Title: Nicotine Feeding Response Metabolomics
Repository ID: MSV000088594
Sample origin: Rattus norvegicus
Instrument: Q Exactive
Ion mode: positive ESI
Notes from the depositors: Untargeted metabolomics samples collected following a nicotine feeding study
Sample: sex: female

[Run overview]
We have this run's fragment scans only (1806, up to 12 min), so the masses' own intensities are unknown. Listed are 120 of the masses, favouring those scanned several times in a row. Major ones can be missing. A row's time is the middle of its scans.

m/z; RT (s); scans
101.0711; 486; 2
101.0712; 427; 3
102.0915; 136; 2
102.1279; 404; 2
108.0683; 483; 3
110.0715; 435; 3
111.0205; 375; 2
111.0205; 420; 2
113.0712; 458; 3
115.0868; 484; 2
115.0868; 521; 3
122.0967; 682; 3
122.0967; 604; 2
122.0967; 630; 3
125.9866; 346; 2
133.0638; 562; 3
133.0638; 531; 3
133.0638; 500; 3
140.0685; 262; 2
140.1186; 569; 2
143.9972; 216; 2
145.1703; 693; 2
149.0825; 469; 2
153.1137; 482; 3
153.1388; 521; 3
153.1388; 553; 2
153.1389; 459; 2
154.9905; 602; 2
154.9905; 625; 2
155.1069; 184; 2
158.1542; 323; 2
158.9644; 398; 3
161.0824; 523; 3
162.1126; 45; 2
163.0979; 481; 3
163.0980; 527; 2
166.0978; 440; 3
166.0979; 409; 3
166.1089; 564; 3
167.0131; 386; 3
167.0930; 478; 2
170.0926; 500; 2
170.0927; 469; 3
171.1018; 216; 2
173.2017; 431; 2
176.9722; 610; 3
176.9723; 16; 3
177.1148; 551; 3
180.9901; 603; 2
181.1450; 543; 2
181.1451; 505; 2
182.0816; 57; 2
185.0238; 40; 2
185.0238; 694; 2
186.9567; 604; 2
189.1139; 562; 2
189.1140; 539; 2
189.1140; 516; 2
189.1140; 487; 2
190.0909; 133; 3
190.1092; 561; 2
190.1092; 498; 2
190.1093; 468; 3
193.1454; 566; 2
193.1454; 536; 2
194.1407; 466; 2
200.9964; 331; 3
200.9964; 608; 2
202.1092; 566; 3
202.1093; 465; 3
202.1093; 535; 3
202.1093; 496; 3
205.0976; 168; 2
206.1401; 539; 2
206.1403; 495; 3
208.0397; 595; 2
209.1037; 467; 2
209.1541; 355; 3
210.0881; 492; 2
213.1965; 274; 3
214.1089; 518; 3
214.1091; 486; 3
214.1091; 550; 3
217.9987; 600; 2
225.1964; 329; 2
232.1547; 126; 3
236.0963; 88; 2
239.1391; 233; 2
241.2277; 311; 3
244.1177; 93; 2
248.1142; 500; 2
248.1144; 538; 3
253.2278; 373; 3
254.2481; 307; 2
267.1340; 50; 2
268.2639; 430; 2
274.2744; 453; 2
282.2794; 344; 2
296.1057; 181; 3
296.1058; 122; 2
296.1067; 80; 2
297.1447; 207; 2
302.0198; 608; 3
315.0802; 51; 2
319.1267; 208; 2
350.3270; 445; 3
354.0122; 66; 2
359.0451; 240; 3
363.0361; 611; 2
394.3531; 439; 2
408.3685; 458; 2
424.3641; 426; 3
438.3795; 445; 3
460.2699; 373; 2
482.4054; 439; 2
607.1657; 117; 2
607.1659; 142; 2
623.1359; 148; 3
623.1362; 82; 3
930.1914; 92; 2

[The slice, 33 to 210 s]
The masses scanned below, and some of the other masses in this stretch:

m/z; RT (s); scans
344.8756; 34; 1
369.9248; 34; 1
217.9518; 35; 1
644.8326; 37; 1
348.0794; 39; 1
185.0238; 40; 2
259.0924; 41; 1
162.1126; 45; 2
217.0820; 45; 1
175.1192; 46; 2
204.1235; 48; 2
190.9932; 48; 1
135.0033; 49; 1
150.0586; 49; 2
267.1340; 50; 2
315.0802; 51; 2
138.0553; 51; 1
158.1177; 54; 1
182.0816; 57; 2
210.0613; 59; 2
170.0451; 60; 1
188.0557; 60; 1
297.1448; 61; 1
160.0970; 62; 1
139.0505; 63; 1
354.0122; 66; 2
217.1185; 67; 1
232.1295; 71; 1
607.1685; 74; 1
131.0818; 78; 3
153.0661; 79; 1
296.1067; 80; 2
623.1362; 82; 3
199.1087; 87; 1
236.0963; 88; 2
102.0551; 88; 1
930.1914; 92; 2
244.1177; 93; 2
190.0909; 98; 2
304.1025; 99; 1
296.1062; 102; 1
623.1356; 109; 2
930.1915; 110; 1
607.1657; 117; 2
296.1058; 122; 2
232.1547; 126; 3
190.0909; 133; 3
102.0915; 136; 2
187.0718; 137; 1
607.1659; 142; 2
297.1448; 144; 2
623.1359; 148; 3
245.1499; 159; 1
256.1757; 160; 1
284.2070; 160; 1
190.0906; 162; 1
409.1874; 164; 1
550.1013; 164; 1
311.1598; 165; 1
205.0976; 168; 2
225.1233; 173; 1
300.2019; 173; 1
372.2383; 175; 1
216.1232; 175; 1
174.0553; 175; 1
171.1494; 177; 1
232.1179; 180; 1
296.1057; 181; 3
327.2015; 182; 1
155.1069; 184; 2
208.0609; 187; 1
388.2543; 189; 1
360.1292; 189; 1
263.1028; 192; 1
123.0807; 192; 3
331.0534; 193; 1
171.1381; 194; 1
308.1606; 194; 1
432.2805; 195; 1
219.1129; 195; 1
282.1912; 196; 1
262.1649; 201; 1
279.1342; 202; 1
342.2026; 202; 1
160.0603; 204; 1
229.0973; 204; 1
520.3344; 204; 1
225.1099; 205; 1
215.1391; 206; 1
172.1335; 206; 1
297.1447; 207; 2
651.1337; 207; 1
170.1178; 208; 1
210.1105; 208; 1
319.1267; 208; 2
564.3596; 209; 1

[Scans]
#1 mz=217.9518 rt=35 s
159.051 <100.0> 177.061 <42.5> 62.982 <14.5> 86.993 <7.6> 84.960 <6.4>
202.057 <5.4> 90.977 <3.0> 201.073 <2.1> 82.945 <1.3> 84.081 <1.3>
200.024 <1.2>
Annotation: Reads as inorganic or metal-containing ion. This scan alone may not settle the call.

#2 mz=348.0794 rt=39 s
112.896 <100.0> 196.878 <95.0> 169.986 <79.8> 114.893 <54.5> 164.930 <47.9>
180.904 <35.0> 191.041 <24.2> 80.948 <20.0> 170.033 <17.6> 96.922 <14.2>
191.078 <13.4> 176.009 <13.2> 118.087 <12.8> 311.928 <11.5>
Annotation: Fragments with one fitting formula: 118.087 C5H12NO2+.

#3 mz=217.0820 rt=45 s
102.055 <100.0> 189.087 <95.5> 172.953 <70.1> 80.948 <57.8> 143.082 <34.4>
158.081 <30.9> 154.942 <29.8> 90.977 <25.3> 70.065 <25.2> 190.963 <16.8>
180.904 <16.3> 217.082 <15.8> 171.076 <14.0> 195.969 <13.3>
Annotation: Ion C8H13N2O5+, likely [M+H]+ of C8H12N2O5; structure open.
Peak formulas, by exact mass:
70.065: C4H8N+ (loss of C4H5NO5)
102.055: C4H8NO2+ (loss of C4H5NO3)
143.082: C6H11N2O2+ (loss of C2H2O3)
158.081: C7H12NO3+ (loss of CHNO2)
171.076: C7H11N2O3+ (loss of CH2O2)
189.087: C7H13N2O4+ (loss of CO)
217.082: C8H13N2O5+ (precursor)
Chance of each structure:
Ethylenediaminetriacetic acid, O=C(O)CNCCN(CC(=O)O)CC(=O)O as [M+H-H2O]+ (0.06)
2-[4-(carboxymethyl)-3-oxopiperazin-1-yl]acetic acid, O=C(O)CN1CCN(CC(=O)O)C(=O)C1 as [M+H]+ (0.04)
something else (0.90)

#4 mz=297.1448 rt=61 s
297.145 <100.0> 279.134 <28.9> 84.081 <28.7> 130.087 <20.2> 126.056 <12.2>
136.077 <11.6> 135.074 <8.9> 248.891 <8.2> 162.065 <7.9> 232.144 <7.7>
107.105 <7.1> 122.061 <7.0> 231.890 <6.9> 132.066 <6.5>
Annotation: Ion C14H21N2O5+, likely [M+H]+ of C14H20N2O5; structure open.
Peak formulas, by exact mass:
84.081: C5H10N+
122.061: C7H8NO+ (loss of C7H13NO4)
126.056: C6H8NO2+ (loss of C8H13NO3)
130.087: C6H12NO2+ (loss of C8H9NO3)
132.066: C5H10NO3+ (loss of C9H11NO2)
136.077: C8H10NO+ (loss of C6H11NO4)
279.134: C14H19N2O4+ (loss of H2O)
297.145: C14H21N2O5+ (precursor)
Chance of each structure:
CC(=O)NC(CCCCNCC(=O)c1ccco1)C(=O)O as [M+H]+ (in silico) (0.08)
CC(=O)NC(CCCC[n+]1cc(O)cc(CO)c1)C(=O)O as [M]+ (0.07)
something else (0.85)

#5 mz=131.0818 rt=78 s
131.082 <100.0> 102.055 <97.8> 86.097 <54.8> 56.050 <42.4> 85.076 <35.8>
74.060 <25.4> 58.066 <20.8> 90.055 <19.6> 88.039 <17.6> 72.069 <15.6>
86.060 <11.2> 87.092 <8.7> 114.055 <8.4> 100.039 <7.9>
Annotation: Ion C5H11N2O2+, likely [M+H]+ of C5H10N2O2; structure open.
Peak formulas, by exact mass:
56.050: C3H6N+ (loss of C2H5NO2)
58.066: C3H8N+ (loss of C2H3NO2)
74.060: C3H8NO+ (loss of C2H3NO)
85.076: C4H9N2+ (loss of CH2O2)
86.060: C4H8NO+ (loss of CH3NO)
87.092: C4H11N2+ (loss of CO2)
88.039: C3H6NO2+ (loss of C2H5N)
90.055: C3H8NO2+ (loss of C2H3N)
100.039: C4H6NO2+ (loss of CH5N)
102.055: C4H8NO2+ (loss of CH3N)
114.055: C5H8NO2+ (loss of NH3)
131.082: C5H11N2O2+ (precursor)
Chance of each structure for C5H10N2O2 [M+H]+:
2-imidazolidin-1-ylacetic acid, O=C(O)CN1CCNC1 (0.26)
something else (0.74)

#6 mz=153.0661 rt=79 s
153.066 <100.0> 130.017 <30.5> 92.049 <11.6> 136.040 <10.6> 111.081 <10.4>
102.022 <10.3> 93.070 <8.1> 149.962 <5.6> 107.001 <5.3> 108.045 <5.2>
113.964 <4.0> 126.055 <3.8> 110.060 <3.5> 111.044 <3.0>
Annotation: Ion C7H9N2O2+, likely [M+H]+ of C7H8N2O2; structure open.

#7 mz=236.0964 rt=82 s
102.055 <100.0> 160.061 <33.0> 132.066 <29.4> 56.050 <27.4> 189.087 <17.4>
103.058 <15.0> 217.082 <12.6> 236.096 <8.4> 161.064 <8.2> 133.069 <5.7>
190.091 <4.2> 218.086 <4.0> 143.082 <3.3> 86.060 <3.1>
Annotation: Tentatively Ethylenediaminetriacetic acid, O=C(O)CNCCN(CC(=O)O)CC(=O)O (C8H14N2O6, [M+H]+). What was isolated is the M+1 isotope of that ion.

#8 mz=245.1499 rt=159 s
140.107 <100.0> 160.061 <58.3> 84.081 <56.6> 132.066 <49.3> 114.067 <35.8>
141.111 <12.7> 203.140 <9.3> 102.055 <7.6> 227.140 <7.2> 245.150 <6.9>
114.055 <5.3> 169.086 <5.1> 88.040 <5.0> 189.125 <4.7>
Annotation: Best ion formula, uncertain: C11H21N2O4+. Another ion of the same compound would help confirm this.
Peak formulas, by exact mass:
84.081: C5H10N+ (loss of C6H11NO4)
88.040: C3H6NO2+ (loss of C8H15NO2)
102.055: C4H8NO2+ (loss of C7H13NO2)
114.055: C5H8NO2+ (loss of C6H13NO2)
132.066: C5H10NO3+ (loss of C6H11NO)
140.107: C8H14NO+ (loss of C3H7NO3)
160.061: C6H10NO4+ (loss of C5H11N)
169.086: C9H13O3+ (loss of C2H8N2O)
189.125: C8H17N2O3+ (loss of C3H4O)
203.140: C9H19N2O3+ (loss of C2H2O)
227.140: C11H19N2O3+ (loss of H2O)
245.150: C11H21N2O4+ (precursor)

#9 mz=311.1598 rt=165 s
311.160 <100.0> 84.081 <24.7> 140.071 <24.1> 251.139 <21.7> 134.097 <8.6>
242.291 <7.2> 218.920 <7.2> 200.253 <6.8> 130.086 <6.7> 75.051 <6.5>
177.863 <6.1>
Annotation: Ion C15H23N2O5+, likely [M+H]+ of C15H22N2O5; structure open. This scan alone may not settle the call.
Peak formulas, by exact mass:
84.081: C5H10N+
130.086: C6H12NO2+ (loss of C9H11NO3)
134.097: C9H12N+ (loss of C6H11NO5)
140.071: C7H10NO2+ (loss of C8H13NO3)
251.139: C13H19N2O3+ (loss of C2H4O2)
311.160: C15H23N2O5+ (precursor)

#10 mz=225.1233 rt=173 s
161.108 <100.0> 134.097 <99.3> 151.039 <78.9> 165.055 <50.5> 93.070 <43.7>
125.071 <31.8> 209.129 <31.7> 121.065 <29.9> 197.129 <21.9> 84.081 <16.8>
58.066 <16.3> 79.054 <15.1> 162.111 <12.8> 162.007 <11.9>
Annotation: The ion is C11H17N2O3+.
Peak formulas, by exact mass:
58.066: C3H8N+ (loss of C8H9NO3)
79.054: C6H7+ (loss of C5H10N2O3)
84.081: C5H10N+ (loss of C6H7NO3)
93.070: C7H9+ (loss of C4H8N2O3)
121.065: C8H9O+ (loss of C3H8N2O2)
125.071: C6H9N2O+ (loss of C5H8O2)
134.097: C9H12N+ (loss of C2H5NO3)
151.039: C8H7O3+ (loss of C3H10N2)
161.108: C10H13N2+ (loss of CH2O2 + H2O)
165.055: C9H9O3+ (loss of C2H8N2)
197.129: C10H17N2O2+ (loss of CO)

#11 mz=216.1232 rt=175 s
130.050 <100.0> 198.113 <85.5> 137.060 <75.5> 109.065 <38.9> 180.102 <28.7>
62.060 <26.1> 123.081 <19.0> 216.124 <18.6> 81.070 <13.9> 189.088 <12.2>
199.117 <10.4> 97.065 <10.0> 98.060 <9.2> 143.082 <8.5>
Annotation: Ion C10H18NO4+, likely [M+H]+ of C10H17NO4; structure open.
Peak formulas, by exact mass:
62.060: C2H8NO+ (loss of C8H10O3)
81.070: C6H9+ (loss of C4H9NO4)
97.065: C6H9O+ (loss of C4H9NO3)
98.060: C5H8NO+ (loss of C5H10O3)
109.065: C7H9O+ (loss of C3H9NO3)
123.081: C8H11O+ (loss of C2H7NO3)
130.050: C5H8NO3+ (loss of C5H10O)
137.060: C8H9O2+
180.102: C10H14NO2+ (loss of 2 H2O)
198.113: C10H16NO3+ (loss of H2O)
216.124: C10H18NO4+ (precursor)

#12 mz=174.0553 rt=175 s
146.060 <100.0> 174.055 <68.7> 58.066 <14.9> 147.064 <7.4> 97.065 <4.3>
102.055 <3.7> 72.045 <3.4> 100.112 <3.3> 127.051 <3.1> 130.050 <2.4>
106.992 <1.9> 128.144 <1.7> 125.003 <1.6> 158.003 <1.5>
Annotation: Ion C10H8NO2+, likely [M+H]+ of C10H7NO2; structure open.
Peak formulas, by exact mass:
146.060: C9H8NO+ (loss of CO)
174.055: C10H8NO2+ (precursor)
Chance of each structure for C10H7NO2 [M+H]+:
2-quinolinecarboxylic acid, O=C(O)c1ccc2ccccc2n1 (0.42)
something else (0.58)

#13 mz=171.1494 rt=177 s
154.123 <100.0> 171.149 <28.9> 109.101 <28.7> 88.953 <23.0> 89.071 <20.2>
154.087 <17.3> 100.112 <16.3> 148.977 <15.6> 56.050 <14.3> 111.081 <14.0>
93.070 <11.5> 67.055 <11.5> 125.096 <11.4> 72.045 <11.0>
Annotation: Ion C9H19N2O+, likely [M+H]+ of C9H18N2O; structure open.
Peak formulas, by exact mass:
56.050: C3H6N+ (loss of C6H13NO)
67.055: C5H7+ (loss of C4H12N2O)
72.045: C3H6NO+ (loss of C6H13N)
89.071: C3H9N2O+ (loss of C6H10)
93.070: C7H9+
100.112: C6H14N+ (loss of C3H5NO)
109.101: C8H13+ (loss of CH6N2O)
111.081: C7H11O+ (loss of C2H8N2)
125.096: C8H13O+ (loss of CH6N2)
154.123: C9H16NO+ (loss of NH3)
171.149: C9H19N2O+ (precursor)

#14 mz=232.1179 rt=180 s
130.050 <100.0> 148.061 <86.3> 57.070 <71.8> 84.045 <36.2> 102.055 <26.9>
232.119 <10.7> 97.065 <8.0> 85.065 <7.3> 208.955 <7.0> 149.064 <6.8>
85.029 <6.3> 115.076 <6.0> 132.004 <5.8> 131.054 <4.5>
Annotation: Ion C10H18NO5+, likely [M+H]+ of C10H17NO5; structure open.
Peak formulas, by exact mass:
57.070: C4H9+ (loss of C6H9NO5)
84.045: C4H6NO+ (loss of C6H12O4)
85.029: C4H5O2+ (loss of C6H13NO3)
85.065: C5H9O+ (loss of C5H9NO4)
97.065: C6H9O+ (loss of C4H9NO4)
102.055: C4H8NO2+ (loss of C6H10O3)
115.076: C6H11O2+ (loss of C4H7NO3)
130.050: C5H8NO3+ (loss of C5H10O2)
148.061: C5H10NO4+ (loss of C5H8O)
232.119: C10H18NO5+ (precursor)
Chance of each structure for C10H17NO5 [M+H]+:
CC(C)CC(=O)NC(CCC(=O)O)C(=O)O (0.32)
Glu-C5:0, CCCCC(=O)NC(CCC(=O)O)C(=O)O (in silico) (0.03)
something else (0.65)

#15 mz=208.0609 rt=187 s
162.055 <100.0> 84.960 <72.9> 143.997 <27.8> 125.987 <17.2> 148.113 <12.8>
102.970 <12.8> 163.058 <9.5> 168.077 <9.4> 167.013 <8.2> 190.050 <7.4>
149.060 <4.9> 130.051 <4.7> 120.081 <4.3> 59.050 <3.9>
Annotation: Ion C10H10NO4+, likely [M+H]+ of C10H9NO4; structure open. Much of the strong signal is not assigned to this ion.

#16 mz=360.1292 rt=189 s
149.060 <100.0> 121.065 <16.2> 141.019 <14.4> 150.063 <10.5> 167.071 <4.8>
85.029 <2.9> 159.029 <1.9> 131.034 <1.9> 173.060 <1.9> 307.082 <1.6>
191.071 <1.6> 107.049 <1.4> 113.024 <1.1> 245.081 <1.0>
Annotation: Ion C15H22NO9+, likely [M+NH4]+ of C15H18O9; structure open.
Peak formulas, by exact mass:
121.065: C8H9O+
141.019: C6H5O4+
149.060: C9H9O2+
167.071: C9H11O3+ (loss of C6H11NO6)

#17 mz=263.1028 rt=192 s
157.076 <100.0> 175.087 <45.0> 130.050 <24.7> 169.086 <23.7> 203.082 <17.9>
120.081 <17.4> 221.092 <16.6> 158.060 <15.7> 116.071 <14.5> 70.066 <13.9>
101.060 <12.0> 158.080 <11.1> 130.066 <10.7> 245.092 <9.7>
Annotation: The ion is C13H15N2O4+. Class: Indoles and derivatives.
Peak formulas, by exact mass:
70.066: C4H8N+ (loss of C9H7NO4)
101.060: C5H9O2+ (loss of C8H6N2O2)
116.071: C5H10NO2+ (loss of C8H5NO2)
120.081: C8H10N+ (loss of C5H5NO4)
130.050: C5H8NO3+ (loss of C8H7NO)
130.066: C9H8N+ (loss of C4H7NO4)
157.076: C10H9N2+ (loss of C3H6O4)
158.060: C10H8NO+ (loss of C3H7NO3)
169.086: C9H13O3+ (loss of C4H2N2O)
175.087: C10H11N2O+ (loss of C3H4O3)
203.082: C11H11N2O2+ (loss of C2H4O2)
221.092: C11H13N2O3+ (loss of C2H2O)
245.092: C13H13N2O3+ (loss of H2O)

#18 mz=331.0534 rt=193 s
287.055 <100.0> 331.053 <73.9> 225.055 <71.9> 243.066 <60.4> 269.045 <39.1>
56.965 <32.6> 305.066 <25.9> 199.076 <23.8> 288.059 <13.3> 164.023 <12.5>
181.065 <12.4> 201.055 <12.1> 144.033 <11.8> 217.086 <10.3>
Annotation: No confident match or formula.

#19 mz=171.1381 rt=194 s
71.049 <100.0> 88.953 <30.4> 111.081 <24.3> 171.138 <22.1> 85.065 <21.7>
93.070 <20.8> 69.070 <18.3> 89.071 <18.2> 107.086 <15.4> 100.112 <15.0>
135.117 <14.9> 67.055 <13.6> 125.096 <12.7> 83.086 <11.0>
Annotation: Likely the lipid FA 10:1 (C10H18O2, [M+H]+).
Peak formulas, by exact mass:
67.055: C5H7+ (loss of C5H12O2)
69.070: C5H9+ (loss of C5H10O2)
71.049: C4H7O+ (loss of C6H12O)
83.086: C6H11+ (loss of C4H8O2)
85.065: C5H9O+ (loss of C5H10O)
93.070: C7H9+
107.086: C8H11+
111.081: C7H11O+ (loss of C3H8O)
125.096: C8H13O+ (loss of C2H6O)
135.117: C10H15+ (loss of 2 H2O)
171.138: C10H19O2+ (precursor)

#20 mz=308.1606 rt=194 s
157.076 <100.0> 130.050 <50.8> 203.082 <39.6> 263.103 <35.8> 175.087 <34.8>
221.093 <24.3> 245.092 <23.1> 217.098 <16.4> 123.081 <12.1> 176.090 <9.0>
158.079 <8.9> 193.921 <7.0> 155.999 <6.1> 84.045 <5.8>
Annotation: Tentative formulas, best first: C15H22N3O4+ 0.79. Top candidate: [M+H]+ of C15H21N3O4. If C15H22N3O4+: fragment formulas: 263.103 C13H15N2O4+, 245.092 C13H13N2O3+, 221.093 C11H13N2O3+, 217.098 C12H13N2O2+, 203.082 C11H11N2O2+, 175.087 C10H11N2O+, 157.076 C10H9N2+, 130.050 C5H8NO3+, 123.081 C8H11O+, 84.045 C4H6NO+. Losses from the precursor: C2H7N to 263.103, C3H9NO2 to 217.098.

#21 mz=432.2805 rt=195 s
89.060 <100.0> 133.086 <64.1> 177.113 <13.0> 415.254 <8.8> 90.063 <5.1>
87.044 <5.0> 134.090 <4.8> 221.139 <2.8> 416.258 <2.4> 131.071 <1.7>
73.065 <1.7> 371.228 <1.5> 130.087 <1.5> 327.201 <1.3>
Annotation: [M+NH4]+ of C18H38O10, probably Nonaethylene glycol, OCCOCCOCCOCCOCCOCCOCCOCCOCCO.
Peak formulas, by exact mass:
87.044: C4H7O2+
89.060: C4H9O2+
133.086: C6H13O3+
177.113: C8H17O4+
415.254: C18H39O10+ (loss of NH3)
Chance of each structure for C18H38O10 [M+NH4]+:
Nonaethylene glycol, OCCOCCOCCOCCOCCOCCOCCOCCOCCO (0.88)
something else (0.12)

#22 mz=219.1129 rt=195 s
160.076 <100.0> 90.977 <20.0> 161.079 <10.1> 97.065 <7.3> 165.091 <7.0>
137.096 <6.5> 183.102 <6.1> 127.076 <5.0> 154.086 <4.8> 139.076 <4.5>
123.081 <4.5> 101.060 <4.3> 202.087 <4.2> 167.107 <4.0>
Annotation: The ion is C12H15N2O2+. Possibly formed in the source.
Peak formulas, by exact mass:
97.065: C6H9O+ (loss of C6H6N2O)
101.060: C5H9O2+ (loss of C7H6N2)
123.081: C8H11O+ (loss of C4H4N2O)
127.076: C7H11O2+ (loss of C5H4N2)
137.096: C9H13O+ (loss of C3H2N2O)
139.076: C8H11O2+ (loss of C4H4N2)
154.086: C8H12NO2+ (loss of C4H3N)
160.076: C10H10NO+ (loss of C2H5NO)
165.091: C10H13O2+ (loss of C2H2N2)
202.087: C12H12NO2+ (loss of NH3)

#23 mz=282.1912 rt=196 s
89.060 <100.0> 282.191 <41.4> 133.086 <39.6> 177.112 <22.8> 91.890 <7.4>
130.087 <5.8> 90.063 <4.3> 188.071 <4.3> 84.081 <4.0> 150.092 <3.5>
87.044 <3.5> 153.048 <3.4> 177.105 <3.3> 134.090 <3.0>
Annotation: [M+NH4]+ of C12H24O6, probably 18-Crown-6, C1COCCOCCOCCOCCOCCO1.
Peak formulas, by exact mass:
89.060: C4H9O2+ (loss of C8H19NO4)
133.086: C6H13O3+ (loss of C6H15NO3)
177.112: C8H17O4+ (loss of C4H11NO2)
282.191: C12H28NO6+ (precursor)
Chance of each structure for C12H24O6 [M+NH4]+:
18-Crown-6, C1COCCOCCOCCOCCOCCO1 (0.78)
something else (0.22)

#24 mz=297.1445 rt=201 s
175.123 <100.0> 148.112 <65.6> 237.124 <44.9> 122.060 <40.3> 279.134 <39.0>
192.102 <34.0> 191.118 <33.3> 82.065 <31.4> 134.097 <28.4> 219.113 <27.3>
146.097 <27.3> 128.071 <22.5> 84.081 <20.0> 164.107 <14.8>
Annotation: Ion C14H21N2O5+, likely [M+H]+ of C14H20N2O5; structure open.
Peak formulas, by exact mass:
82.065: C5H8N+
84.081: C5H10N+
122.060: C7H8NO+ (loss of C7H13NO4)
128.071: C6H10NO2+ (loss of C8H11NO3)
134.097: C9H12N+ (loss of C5H9NO5)
146.097: C10H12N+ (loss of C4H9NO5)
148.112: C10H14N+ (loss of C4H7NO5)
164.107: C10H14NO+ (loss of C4H7NO4)
175.123: C11H15N2+ (loss of C3H6O5)
191.118: C11H15N2O+ (loss of C3H6O4)
192.102: C11H14NO2+ (loss of C3H7NO3)
219.113: C12H15N2O2+ (loss of C2H6O3)
237.124: C12H17N2O3+ (loss of C2H4O2)
279.134: C14H19N2O4+ (loss of H2O)
Chance of each structure for C14H20N2O5 [M+H]+:
CC(=O)NC(CCCCn1c(C=O)ccc1CO)C(=O)O (in silico) (0.07)
CC(=O)OCc1ccc(C=O)n1CCCCC(N)C(=O)O (in silico) (0.03)
something else (0.90)

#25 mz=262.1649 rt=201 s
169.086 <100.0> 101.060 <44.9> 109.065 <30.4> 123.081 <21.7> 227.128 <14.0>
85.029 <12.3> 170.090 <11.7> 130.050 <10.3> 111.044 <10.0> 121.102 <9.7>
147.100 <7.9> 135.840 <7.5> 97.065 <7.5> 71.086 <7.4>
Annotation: Ion C12H24NO5+, likely [M+NH4]+ of C12H20O5; structure open.
Peak formulas, by exact mass:
71.086: C5H11+ (loss of C7H13NO5)
85.029: C4H5O2+ (loss of C8H19NO3)
97.065: C6H9O+ (loss of C6H15NO4)
101.060: C5H9O2+ (loss of C7H15NO3)
109.065: C7H9O+
111.044: C6H7O2+
121.102: C9H13+
123.081: C8H11O+
169.086: C9H13O3+
227.128: C12H19O4+ (loss of H2O + NH3)

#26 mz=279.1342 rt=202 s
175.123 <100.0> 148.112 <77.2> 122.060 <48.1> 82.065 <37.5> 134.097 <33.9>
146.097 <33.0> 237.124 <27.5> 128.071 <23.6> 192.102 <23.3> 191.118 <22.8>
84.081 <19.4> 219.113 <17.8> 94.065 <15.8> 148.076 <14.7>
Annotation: Appears at about the same time as scan 24, and together they fit one molecule, C14H20N2O5, as [M+H]+ there and [M+H-H2O]+ here. The ion is then C14H19N2O4+.
Peak formulas, by exact mass:
82.065: C5H8N+ (loss of C9H11NO4)
84.081: C5H10N+ (loss of C9H9NO4)
94.065: C6H8N+ (loss of C8H11NO4)
122.060: C7H8NO+ (loss of C7H11NO3)
128.071: C6H10NO2+ (loss of C8H9NO2)
134.097: C9H12N+ (loss of C5H7NO4)
146.097: C10H12N+ (loss of C4H7NO4)
148.076: C9H10NO+ (loss of C5H9NO3)
148.112: C10H14N+ (loss of C4H5NO4)
175.123: C11H15N2+ (loss of C3H4O4)
191.118: C11H15N2O+ (loss of C3H4O3)
192.102: C11H14NO2+ (loss of C3H5NO2)
219.113: C12H15N2O2+ (loss of C2H4O2)
237.124: C12H17N2O3+ (loss of C2H2O)

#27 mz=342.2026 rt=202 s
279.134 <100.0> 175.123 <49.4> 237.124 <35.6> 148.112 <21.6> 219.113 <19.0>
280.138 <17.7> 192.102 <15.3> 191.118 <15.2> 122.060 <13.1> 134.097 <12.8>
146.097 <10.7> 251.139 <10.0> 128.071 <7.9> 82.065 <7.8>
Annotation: Ion C16H28N3O5+, likely [M+NH4]+ of C16H24N2O5; structure open.
Peak formulas, by exact mass:
82.065: C5H8N+
122.060: C7H8NO+
128.071: C6H10NO2+
134.097: C9H12N+
146.097: C10H12N+ (loss of C6H16N2O5)
148.112: C10H14N+ (loss of C6H14N2O5)
175.123: C11H15N2+ (loss of C5H13NO5)
191.118: C11H15N2O+ (loss of C5H13NO4)
192.102: C11H14NO2+ (loss of C5H14N2O3)
237.124: C12H17N2O3+ (loss of C4H11NO2)
251.139: C13H19N2O3+ (loss of C3H9NO2)
279.134: C14H19N2O4+
Chance of each structure for C16H24N2O5 [M+NH4]+:
CCOCc1ccc(C=O)n1CCCCC(NC(C)=O)C(=O)O (in silico) (0.22)
something else (0.78)

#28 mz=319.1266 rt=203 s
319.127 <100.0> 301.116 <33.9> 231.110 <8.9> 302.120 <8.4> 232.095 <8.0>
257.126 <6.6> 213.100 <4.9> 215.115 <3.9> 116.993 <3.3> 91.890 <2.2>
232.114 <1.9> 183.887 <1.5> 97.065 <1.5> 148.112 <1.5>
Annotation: Elutes with scan 24, and together they fit one molecule, C14H20N2O5, as [M+H]+ there and [M+Na]+ here. So this ion is probably C14H20N2NaO5+.
Peak formulas, by exact mass:
97.065: C6H9O+
116.993: C2HN2O4+
148.112: C10H14N+ (loss of C4H6NNaO5)
213.100: C11H14N2NaO+ (loss of C3H6O4)
215.115: C11H16N2NaO+ (loss of C3H4O4)
231.110: C11H16N2NaO2+ (loss of C3H4O3)
232.095: C11H15NNaO3+ (loss of C3H5NO2)
257.126: C13H18N2NaO2+ (loss of CH2O3)
301.116: C14H18N2NaO4+ (loss of H2O)
319.127: C14H20N2NaO5+ (precursor)
Chance of each structure for C14H20N2O5 [M+Na]+:
CC(=O)NC(CCCCn1c(C=O)ccc1CO)C(=O)O (in silico) (0.20)
CC=CC1CC(C(=O)O)N2C(=O)CC(O)C(NC(C)=O)C12 (0.07)
something else (0.73)

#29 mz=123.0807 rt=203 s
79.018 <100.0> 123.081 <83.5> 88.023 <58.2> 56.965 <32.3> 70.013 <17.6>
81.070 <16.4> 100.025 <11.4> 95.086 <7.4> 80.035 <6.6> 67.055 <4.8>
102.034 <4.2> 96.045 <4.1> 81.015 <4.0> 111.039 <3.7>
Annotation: Ion C8H11O+, likely [M+H]+ of C8H10O; structure open.

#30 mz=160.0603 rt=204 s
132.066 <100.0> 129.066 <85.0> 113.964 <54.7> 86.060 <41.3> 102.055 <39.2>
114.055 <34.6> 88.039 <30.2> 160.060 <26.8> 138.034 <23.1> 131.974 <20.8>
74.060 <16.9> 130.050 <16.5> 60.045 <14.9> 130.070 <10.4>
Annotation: The ion is C6H10NO4+.
Peak formulas, by exact mass:
60.045: C2H6NO+ (loss of C4H4O3)
74.060: C3H8NO+ (loss of C3H2O3)
86.060: C4H8NO+ (loss of C2H2O3)
88.039: C3H6NO2+ (loss of C3H4O2)
102.055: C4H8NO2+ (loss of C2H2O2)
114.055: C5H8NO2+ (loss of CH2O2)
130.050: C5H8NO3+ (loss of CH2O)
132.066: C5H10NO3+ (loss of CO)
160.060: C6H10NO4+ (precursor)
Chance of each structure:
N-(2-hydroxyethyl)iminodiacetic acid, O=C(O)CN(CCO)CC(=O)O as [M+H-H2O]+ (0.26)
2-(2-oxomorpholin-4-yl)acetic acid, O=C(O)CN1CCOC(=O)C1 as [M+H]+ (0.05)
something else (0.69)

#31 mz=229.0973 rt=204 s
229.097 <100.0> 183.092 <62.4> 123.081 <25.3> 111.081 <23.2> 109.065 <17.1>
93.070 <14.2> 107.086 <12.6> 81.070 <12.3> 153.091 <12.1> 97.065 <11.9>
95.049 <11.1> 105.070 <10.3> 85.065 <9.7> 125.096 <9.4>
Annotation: The ion is C13H13N2O2+.
Peak formulas, by exact mass:
81.070: C6H9+ (loss of C7H4N2O2)
85.065: C5H9O+ (loss of C8H4N2O)
93.070: C7H9+ (loss of C6H4N2O2)
95.049: C6H7O+ (loss of C7H6N2O)
97.065: C6H9O+ (loss of C7H4N2O)
105.070: C8H9+ (loss of C5H4N2O2)
109.065: C7H9O+ (loss of C6H4N2O)
183.092: C12H11N2+ (loss of CH2O2)
229.097: C13H13N2O2+ (precursor)

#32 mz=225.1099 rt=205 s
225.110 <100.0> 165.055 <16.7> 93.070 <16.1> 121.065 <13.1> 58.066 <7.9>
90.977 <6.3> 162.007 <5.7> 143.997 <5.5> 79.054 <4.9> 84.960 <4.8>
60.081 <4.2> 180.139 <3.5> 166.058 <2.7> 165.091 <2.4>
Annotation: Best ion formula, uncertain: C10H18NaO4+.

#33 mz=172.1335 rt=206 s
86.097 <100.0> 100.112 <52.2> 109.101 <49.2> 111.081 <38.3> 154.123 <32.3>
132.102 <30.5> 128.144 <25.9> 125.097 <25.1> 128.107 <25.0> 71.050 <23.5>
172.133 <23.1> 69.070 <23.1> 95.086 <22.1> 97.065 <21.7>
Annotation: The ion is C9H18NO2+.
Peak formulas, by exact mass:
69.070: C5H9+ (loss of C4H9NO2)
71.050: C4H7O+ (loss of C5H11NO)
86.097: C5H12N+ (loss of C4H6O2)
95.086: C7H11+ (loss of C2H7NO2)
97.065: C6H9O+ (loss of C3H9NO)
100.112: C6H14N+ (loss of C3H4O2)
109.101: C8H13+ (loss of CH5NO2)
111.081: C7H11O+ (loss of C2H7NO)
125.097: C8H13O+ (loss of CH5NO)
128.107: C7H14NO+ (loss of C2H4O)
128.144: C8H18N+ (loss of CO2)
132.102: C6H14NO2+ (loss of C3H4)
154.123: C9H16NO+ (loss of H2O)
172.133: C9H18NO2+ (precursor)

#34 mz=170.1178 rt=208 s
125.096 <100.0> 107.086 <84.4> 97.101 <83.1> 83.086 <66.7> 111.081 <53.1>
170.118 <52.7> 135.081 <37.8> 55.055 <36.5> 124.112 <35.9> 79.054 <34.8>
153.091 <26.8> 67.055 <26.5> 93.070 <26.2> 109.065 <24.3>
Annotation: The ion is C9H16NO2+.
Peak formulas, by exact mass:
55.055: C4H7+ (loss of C5H9NO2)
67.055: C5H7+ (loss of C4H9NO2)
79.054: C6H7+ (loss of C3H9NO2)
83.086: C6H11+ (loss of C3H5NO2)
93.070: C7H9+ (loss of C2H7NO2)
97.101: C7H13+ (loss of C2H3NO2)
107.086: C8H11+ (loss of CH5NO2)
109.065: C7H9O+ (loss of C2H7NO)
111.081: C7H11O+ (loss of C2H5NO)
124.112: C8H14N+ (loss of CH2O2)
125.096: C8H13O+ (loss of CH3NO)
135.081: C9H11O+ (loss of H2O + NH3)
153.091: C9H13O2+ (loss of NH3)
170.118: C9H16NO2+ (precursor)
Chance of each structure for C9H17NO3 [M+H-H2O]+:
9-amino-9-oxononanoic acid, NC(=O)CCCCCCCC(=O)O (0.10)
something else (0.90)

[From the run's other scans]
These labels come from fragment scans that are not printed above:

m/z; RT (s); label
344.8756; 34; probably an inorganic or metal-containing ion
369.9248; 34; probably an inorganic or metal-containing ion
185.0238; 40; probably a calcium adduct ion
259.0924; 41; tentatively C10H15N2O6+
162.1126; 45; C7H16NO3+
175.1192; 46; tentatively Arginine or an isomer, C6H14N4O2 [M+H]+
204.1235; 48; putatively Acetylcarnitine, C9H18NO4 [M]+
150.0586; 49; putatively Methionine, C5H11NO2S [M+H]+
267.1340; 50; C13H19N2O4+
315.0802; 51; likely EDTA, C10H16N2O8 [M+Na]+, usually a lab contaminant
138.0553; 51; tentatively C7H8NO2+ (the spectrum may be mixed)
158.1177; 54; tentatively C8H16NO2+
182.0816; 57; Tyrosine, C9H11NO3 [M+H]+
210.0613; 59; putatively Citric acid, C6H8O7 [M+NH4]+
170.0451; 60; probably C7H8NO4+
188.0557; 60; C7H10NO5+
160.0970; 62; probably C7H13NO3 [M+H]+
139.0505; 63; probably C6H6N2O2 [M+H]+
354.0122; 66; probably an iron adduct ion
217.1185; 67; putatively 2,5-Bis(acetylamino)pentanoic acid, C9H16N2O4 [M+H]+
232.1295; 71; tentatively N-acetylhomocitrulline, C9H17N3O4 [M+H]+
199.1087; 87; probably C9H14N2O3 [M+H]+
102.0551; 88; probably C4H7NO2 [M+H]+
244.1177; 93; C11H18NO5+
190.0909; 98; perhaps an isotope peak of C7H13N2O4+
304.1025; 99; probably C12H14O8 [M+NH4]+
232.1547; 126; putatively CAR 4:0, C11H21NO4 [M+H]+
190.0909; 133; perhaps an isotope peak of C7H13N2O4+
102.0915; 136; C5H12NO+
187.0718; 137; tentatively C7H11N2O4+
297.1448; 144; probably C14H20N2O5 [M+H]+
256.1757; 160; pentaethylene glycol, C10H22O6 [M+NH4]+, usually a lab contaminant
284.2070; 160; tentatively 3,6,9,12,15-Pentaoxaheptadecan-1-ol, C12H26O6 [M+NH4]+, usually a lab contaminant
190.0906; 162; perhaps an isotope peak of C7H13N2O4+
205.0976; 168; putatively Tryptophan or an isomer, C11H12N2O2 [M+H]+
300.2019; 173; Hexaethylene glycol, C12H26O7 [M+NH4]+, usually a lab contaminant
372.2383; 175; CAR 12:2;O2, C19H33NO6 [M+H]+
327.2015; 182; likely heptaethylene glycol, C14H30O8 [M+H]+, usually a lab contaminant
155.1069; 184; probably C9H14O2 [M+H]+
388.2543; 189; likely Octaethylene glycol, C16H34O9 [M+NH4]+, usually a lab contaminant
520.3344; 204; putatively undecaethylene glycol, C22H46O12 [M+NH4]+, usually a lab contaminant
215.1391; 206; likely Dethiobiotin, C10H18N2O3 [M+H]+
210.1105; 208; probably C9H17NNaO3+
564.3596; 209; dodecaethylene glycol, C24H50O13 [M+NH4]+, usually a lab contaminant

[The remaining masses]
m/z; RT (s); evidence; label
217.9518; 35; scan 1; probably an inorganic or metal-containing ion
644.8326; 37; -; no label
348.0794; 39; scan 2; no label
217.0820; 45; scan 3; probably C8H12N2O5 [M+H]+
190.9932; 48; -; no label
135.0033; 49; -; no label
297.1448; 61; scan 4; probably C14H20N2O5 [M+H]+
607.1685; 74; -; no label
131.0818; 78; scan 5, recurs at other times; probably C5H10N2O2 [M+H]+ (perhaps background, or a peak's tail)
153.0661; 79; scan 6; probably C7H8N2O2 [M+H]+
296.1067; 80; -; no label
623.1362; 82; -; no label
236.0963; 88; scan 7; perhaps an isotope peak of C8H15N2O6+
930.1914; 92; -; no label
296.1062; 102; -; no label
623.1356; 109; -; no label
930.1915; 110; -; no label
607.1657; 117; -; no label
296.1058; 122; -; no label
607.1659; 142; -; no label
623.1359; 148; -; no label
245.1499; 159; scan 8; tentatively C11H21N2O4+
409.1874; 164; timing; probably [2M+H]+ of the molecule that gives 205.0976 (putatively Tryptophan or an isomer)
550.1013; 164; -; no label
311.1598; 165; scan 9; probably C15H22N2O5 [M+H]+
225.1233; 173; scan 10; C11H17N2O3+
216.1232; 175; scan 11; probably C10H17NO4 [M+H]+
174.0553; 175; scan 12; probably C10H7NO2 [M+H]+
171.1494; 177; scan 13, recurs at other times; probably C9H18N2O [M+H]+ (perhaps background, or a peak's tail)
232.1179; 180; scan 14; probably C10H17NO5 [M+H]+
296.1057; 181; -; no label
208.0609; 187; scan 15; probably C10H9NO4 [M+H]+ (the spectrum may be mixed)
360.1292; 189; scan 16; probably C15H18O9 [M+NH4]+
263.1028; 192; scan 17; C13H15N2O4+
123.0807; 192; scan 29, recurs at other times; probably C8H10O [M+H]+ (perhaps background, or a peak's tail)
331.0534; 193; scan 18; no label
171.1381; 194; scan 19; likely FA 10:1, C10H18O2 [M+H]+
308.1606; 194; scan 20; no label
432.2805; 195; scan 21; likely Nonaethylene glycol, C18H38O10 [M+NH4]+, usually a lab contaminant
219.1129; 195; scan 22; C12H15N2O2+
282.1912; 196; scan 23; likely 18-Crown-6, C12H24O6 [M+NH4]+, usually a lab contaminant
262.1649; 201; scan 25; probably C12H20O5 [M+NH4]+
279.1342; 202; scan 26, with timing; probably [M+H-H2O]+ of the molecule that gives 297.1447 (C14H20N2O5)
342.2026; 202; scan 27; probably C16H24N2O5 [M+NH4]+
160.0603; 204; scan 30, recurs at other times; C6H10NO4+ (perhaps background, or a peak's tail)
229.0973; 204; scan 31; C13H13N2O2+
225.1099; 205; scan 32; tentatively C10H18NaO4+
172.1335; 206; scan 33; C9H18NO2+
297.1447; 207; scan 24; probably C14H20N2O5 [M+H]+
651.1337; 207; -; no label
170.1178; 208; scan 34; C9H16NO2+
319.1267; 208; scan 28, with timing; probably [M+Na]+ of the molecule that gives 297.1447 (C14H20N2O5)

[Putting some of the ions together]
- At 168 s, 2 masses probably come from one molecule, putatively Tryptophan or an isomer (C11H12N2O2): 205.0976 [M+H]+ and 409.1874 [2M+H]+.
- At 207 s, 3 masses probably come from one molecule, C14H20N2O5: 297.1447 [M+H]+, 319.1267 [M+Na]+ and 279.1342 [M+H-H2O]+.